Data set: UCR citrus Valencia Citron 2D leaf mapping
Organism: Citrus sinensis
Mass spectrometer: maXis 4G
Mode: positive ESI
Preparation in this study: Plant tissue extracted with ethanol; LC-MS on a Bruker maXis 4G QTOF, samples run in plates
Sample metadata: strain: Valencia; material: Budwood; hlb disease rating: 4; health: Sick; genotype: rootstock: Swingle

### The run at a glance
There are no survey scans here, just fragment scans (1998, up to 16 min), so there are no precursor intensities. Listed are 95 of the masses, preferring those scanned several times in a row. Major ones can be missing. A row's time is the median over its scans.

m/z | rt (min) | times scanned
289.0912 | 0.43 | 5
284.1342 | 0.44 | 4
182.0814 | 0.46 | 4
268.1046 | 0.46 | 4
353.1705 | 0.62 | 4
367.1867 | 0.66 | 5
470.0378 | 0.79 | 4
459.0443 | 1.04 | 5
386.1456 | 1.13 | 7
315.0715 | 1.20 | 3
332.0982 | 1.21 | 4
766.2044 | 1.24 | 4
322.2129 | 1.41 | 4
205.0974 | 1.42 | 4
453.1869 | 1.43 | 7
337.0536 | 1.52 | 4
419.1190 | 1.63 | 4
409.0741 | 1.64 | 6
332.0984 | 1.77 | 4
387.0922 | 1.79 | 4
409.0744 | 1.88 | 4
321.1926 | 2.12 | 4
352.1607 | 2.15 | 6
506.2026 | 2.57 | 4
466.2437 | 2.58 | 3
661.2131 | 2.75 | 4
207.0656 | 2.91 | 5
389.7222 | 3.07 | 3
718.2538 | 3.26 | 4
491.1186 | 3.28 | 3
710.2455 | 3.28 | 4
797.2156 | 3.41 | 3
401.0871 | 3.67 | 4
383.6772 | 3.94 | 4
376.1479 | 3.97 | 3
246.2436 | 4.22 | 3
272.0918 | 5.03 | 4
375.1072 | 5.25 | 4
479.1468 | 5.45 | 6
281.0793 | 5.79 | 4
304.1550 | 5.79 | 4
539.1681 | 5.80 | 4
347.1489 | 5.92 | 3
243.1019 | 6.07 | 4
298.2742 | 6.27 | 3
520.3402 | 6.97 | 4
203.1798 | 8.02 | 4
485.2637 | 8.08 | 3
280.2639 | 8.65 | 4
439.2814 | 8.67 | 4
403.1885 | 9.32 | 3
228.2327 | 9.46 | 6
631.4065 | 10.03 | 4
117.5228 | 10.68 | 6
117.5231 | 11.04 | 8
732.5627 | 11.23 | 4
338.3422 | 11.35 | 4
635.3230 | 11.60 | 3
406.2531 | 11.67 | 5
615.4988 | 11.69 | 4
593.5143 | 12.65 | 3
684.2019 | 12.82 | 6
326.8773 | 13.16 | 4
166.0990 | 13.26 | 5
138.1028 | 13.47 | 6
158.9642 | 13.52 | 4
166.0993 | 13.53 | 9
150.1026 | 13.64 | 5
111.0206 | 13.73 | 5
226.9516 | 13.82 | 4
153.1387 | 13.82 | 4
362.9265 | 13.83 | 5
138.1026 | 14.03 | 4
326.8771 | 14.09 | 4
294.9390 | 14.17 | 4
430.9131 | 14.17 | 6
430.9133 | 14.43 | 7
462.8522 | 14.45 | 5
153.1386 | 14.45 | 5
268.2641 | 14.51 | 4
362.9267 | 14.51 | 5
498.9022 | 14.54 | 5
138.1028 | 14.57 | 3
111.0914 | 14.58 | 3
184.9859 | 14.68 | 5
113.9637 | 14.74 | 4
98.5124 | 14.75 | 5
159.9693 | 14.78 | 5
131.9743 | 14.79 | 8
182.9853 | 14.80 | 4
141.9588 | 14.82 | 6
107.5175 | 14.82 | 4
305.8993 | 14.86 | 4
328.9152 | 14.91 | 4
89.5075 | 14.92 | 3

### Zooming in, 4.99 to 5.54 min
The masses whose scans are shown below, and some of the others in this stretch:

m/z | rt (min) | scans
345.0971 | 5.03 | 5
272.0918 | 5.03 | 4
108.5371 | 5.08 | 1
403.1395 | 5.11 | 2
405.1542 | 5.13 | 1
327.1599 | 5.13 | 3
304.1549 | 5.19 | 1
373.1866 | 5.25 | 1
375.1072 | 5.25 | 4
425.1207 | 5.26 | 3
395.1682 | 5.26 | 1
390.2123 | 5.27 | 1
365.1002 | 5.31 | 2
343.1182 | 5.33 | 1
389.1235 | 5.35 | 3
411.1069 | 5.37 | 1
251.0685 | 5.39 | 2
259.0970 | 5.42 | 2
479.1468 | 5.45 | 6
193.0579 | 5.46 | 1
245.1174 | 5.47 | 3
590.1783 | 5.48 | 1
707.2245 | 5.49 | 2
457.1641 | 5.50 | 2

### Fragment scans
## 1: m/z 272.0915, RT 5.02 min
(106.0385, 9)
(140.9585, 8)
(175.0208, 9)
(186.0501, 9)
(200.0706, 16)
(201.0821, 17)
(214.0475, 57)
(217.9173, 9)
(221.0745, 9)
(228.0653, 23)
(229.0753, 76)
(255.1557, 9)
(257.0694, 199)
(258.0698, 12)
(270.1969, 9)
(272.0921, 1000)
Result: The ion is C15H14NO4+. A better scan would help confirm this. Estimated probability 0.97.

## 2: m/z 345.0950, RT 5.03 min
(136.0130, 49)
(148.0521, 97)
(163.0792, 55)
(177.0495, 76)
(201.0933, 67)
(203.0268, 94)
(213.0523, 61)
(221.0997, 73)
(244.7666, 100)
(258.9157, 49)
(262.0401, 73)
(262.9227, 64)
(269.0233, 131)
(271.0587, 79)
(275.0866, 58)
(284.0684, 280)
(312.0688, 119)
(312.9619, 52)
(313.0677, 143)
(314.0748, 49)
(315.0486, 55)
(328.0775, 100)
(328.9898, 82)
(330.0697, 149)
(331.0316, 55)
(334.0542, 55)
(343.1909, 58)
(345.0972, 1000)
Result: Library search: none. No confident formula. Neutral losses: CH4O to 313.0677, C5H8O4 to 213.0523.

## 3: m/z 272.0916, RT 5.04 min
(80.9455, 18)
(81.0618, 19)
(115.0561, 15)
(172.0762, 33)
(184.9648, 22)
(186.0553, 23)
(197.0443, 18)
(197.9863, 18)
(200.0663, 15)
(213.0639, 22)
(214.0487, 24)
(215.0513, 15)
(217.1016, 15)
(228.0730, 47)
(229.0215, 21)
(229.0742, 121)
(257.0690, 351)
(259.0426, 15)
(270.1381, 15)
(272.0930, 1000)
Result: The ion is C15H14NO4+. A better scan would help confirm this. Estimated probability 0.97.

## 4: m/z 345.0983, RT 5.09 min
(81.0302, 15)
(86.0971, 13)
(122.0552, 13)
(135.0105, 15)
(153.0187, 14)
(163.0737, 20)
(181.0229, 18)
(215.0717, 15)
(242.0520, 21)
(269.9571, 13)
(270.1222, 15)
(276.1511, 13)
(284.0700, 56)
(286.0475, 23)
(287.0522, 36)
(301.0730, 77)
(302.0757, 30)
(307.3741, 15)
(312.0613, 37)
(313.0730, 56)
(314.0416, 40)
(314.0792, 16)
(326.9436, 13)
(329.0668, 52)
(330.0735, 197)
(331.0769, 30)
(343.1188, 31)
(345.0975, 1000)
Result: Peaks explained: 329.0668 C17H13O7+, 153.0187 C7H5O4+. Ion C18H17O7+, likely [M+H]+ of C18H16O7; structure open.

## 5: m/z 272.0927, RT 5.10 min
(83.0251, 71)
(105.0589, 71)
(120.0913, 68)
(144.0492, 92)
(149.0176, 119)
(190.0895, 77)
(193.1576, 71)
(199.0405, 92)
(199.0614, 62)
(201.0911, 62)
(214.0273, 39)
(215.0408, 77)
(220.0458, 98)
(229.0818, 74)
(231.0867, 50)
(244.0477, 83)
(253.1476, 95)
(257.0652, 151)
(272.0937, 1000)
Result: Tentative composition C15H14NO4+. A better scan would help confirm this.

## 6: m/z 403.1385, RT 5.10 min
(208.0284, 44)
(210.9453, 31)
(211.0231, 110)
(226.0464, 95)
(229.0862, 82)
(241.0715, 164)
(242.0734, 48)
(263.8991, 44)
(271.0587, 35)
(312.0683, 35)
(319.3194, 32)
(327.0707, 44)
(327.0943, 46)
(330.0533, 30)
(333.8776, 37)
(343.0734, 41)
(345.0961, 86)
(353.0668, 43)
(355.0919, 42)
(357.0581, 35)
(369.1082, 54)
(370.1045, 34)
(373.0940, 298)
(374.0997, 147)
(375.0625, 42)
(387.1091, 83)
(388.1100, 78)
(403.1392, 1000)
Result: Tentative composition C21H23O8+. Estimated probability 0.62.

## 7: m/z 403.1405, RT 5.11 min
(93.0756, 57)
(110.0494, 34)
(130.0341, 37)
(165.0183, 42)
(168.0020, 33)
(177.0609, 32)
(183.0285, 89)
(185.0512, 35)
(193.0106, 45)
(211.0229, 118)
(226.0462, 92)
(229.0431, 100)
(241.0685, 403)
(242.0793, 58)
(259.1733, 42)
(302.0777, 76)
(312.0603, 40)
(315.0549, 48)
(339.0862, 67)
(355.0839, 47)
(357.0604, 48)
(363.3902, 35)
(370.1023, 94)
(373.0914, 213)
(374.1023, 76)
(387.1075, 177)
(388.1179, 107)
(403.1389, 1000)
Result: The ion is C21H23O8+. A better scan would help confirm this.

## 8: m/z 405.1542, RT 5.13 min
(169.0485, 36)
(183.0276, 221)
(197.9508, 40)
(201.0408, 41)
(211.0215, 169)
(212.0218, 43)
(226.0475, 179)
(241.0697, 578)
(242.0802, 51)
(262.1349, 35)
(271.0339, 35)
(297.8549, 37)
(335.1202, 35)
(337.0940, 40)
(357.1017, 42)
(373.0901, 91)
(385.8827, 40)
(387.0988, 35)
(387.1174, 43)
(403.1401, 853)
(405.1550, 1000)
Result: Tentative composition C21H25O8+. A better scan would help confirm this.

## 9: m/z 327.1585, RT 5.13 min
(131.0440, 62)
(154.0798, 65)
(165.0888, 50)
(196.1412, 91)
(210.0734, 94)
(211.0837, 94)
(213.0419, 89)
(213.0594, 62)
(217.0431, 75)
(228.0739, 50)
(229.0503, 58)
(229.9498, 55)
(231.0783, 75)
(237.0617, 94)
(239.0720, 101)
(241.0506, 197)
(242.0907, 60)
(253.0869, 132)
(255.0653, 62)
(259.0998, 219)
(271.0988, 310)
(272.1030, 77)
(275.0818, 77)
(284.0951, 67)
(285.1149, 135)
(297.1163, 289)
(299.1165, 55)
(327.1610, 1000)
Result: Tentative composition C20H23O4+. A better scan would help confirm this.

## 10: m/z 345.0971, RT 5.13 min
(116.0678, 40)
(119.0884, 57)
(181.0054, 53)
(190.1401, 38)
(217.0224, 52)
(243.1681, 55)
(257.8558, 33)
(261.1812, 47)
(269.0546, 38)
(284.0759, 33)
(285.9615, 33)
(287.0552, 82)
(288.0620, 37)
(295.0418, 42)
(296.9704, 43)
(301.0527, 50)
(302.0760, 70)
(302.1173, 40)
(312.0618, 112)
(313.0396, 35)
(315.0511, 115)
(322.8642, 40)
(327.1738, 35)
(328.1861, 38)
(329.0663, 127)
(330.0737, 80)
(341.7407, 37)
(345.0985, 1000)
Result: Ion C18H17O7+, likely [M+H]+ of C18H16O7; structure open.

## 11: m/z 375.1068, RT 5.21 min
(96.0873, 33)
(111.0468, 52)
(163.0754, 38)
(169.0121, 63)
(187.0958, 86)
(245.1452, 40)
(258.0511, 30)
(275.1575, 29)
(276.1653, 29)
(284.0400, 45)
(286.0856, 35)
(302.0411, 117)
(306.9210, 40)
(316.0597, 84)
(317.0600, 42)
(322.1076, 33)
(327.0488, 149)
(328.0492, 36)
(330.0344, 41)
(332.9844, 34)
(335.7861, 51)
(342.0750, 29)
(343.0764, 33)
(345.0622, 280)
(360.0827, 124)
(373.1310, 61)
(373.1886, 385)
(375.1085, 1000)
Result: Assigned ions: 345.0622 C17H13O8+, 327.0488 C17H11O7+, 163.0754 C10H11O2+. Ion C19H19O8+, likely [M+H]+ of C19H18O8; structure open.

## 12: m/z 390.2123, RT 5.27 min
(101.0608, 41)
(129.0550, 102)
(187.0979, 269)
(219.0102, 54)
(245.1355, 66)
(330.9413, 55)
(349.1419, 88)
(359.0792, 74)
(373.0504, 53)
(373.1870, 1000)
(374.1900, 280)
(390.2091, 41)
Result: Ion C18H32NO8+, likely [M+NH4]+ of C18H28O8; structure open. A better scan would help confirm this. Estimated probability 0.92.

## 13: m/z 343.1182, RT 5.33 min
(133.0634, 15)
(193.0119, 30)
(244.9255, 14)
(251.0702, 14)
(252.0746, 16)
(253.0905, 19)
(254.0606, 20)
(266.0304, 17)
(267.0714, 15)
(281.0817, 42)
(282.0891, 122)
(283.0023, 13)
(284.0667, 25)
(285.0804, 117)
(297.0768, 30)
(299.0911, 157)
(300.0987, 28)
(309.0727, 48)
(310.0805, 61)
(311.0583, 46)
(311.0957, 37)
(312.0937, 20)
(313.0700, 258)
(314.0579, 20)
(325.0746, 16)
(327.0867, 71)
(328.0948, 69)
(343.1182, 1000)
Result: [M+H]+ of C19H18O6: Scutellarein tetramethyl ether, COc1ccc(-c2cc(=O)c3c(OC)c(OC)c(OC)cc3o2)cc1, or an isomer much like it. Estimated probability 0.96. Likely class: Flavonoids.
Ranked candidates for C19H18O6 [M+H]+:
  Scutellarein tetramethyl ether, COc1ccc(-c2cc(=O)c3c(OC)c(OC)c(OC)cc3o2)cc1 39%
  2-(4-hydroxy-3-methylphenyl)-5,6,7-trimethoxychromen-4-one, COc1cc2oc(-c3ccc(O)c(C)c3)cc(=O)c2c(OC)c1OC 3%
  not listed 58%

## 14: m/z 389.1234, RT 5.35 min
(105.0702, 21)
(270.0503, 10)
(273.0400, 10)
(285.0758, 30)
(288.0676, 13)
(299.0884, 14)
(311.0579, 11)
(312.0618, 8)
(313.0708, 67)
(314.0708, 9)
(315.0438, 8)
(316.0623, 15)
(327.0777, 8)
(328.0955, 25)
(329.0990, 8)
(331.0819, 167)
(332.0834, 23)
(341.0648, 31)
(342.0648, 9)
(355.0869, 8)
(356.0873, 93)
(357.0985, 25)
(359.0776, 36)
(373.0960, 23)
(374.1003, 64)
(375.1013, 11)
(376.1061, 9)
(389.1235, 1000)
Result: [M+H]+ of C20H20O8: Artemetin, COc1ccc(-c2oc3cc(OC)c(OC)c(O)c3c(=O)c2OC)cc1OC, or an isomer much like it. Estimated probability 0.98.
Ranked candidates for C20H20O8 [M+H]+:
  Artemetin, COc1ccc(-c2oc3cc(OC)c(OC)c(O)c3c(=O)c2OC)cc1OC 21%
  not listed 79%

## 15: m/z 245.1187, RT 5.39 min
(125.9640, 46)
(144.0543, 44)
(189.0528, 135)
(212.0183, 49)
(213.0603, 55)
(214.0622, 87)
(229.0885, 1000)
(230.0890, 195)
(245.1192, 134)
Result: Tentative composition C15H17O3+. A better scan would help confirm this. Some main peaks are unassigned, so the spectrum may be mixed.

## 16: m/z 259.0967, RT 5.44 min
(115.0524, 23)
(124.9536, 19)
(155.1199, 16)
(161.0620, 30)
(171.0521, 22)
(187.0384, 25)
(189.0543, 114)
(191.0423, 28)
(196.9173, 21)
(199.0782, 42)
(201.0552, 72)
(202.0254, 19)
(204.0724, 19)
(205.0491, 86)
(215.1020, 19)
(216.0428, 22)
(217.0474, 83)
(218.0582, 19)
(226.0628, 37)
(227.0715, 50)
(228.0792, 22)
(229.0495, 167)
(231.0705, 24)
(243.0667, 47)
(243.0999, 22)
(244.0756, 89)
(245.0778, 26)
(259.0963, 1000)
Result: Assigned product ions: 229.0495 C13H9O4+, 189.0543 C11H9O3+. The ion is C15H15O4+. Estimated probability 1.00.
Ranked candidates for C15H14O4 [M+H]+:
  5-Methoxyseselin, COc1cc2c(c3oc(=O)ccc13)C=CC(C)(C)O2 7%
  Luvangetin, COc1c2c(cc3ccc(=O)oc13)C=CC(C)(C)O2 5%
  Alloxanthoxyletin, COc1cc2oc(=O)ccc2c2c1C=CC(C)(C)O2 4%
  not listed 84%

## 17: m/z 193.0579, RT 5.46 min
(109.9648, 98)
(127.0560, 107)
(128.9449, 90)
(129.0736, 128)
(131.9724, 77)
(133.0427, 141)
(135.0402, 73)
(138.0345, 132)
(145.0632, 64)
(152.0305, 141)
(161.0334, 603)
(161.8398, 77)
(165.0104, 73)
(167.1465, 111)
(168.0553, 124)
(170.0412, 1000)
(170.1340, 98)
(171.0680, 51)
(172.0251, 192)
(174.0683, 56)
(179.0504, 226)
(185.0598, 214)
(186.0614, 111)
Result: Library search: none. No confident formula.

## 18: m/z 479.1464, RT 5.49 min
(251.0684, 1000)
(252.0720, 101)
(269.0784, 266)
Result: The ion is C28H24NaO6+. Estimated probability 0.99. Likely class: Coumarins and derivatives.

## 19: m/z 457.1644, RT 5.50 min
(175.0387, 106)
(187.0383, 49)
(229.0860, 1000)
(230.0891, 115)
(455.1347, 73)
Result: Tentative composition C28H25O6+. Another ion of the same compound would help confirm this. Estimated probability 0.83.

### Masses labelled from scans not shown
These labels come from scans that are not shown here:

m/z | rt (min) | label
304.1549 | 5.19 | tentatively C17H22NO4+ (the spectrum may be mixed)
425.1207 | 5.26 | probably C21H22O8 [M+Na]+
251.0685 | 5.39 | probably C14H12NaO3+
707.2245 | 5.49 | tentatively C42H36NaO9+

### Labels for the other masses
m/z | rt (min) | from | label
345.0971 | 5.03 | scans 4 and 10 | probably C18H16O7 [M+H]+
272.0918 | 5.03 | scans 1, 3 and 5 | probably C15H14NO4+
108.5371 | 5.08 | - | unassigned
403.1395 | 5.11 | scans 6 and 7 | tentatively C21H23O8+
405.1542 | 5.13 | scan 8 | tentatively C21H25O8+
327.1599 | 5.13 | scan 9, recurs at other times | tentatively C20H23O4+ (perhaps background, or a peak's tail)
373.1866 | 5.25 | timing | probably [M+H]+ of the molecule that gives 390.2123 (C18H28O8)
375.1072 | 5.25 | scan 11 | probably C19H18O8 [M+H]+
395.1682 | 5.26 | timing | probably [M+Na]+ of the molecule that gives 390.2123 (C18H28O8)
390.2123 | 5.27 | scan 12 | probably C18H28O8 [M+NH4]+
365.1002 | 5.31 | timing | probably [M+Na]+ of the molecule that gives 343.1182 (Scutellarein tetramethyl ether or an isomer)
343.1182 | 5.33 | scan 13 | Scutellarein tetramethyl ether or an isomer, C19H18O6 [M+H]+
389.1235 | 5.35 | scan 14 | Artemetin or an isomer, C20H20O8 [M+H]+
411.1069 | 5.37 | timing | probably [M+Na]+ of the molecule that gives 389.1235 (Artemetin or an isomer)
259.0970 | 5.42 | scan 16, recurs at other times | C15H15O4+ (perhaps background, or a peak's tail)
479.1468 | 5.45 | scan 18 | C28H24NaO6+
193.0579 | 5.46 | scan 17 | unassigned
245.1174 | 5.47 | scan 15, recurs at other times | tentatively C15H17O3+ (the spectrum may be mixed) (perhaps background, or a peak's tail)
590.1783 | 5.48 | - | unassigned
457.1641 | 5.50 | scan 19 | tentatively C28H25O6+

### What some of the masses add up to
- At 5.27 min, 3 masses probably come from one molecule, C18H28O8: 390.2123 [M+NH4]+, 373.1866 [M+H]+ and 395.1682 [M+Na]+.
- At 5.33 min, 2 masses probably come from one molecule, Scutellarein tetramethyl ether or an isomer (C19H18O6): 343.1182 [M+H]+ and 365.1002 [M+Na]+.
- At 5.35 min, 2 masses probably come from one molecule, Artemetin or an isomer (C20H20O8): 389.1235 [M+H]+ and 411.1069 [M+Na]+.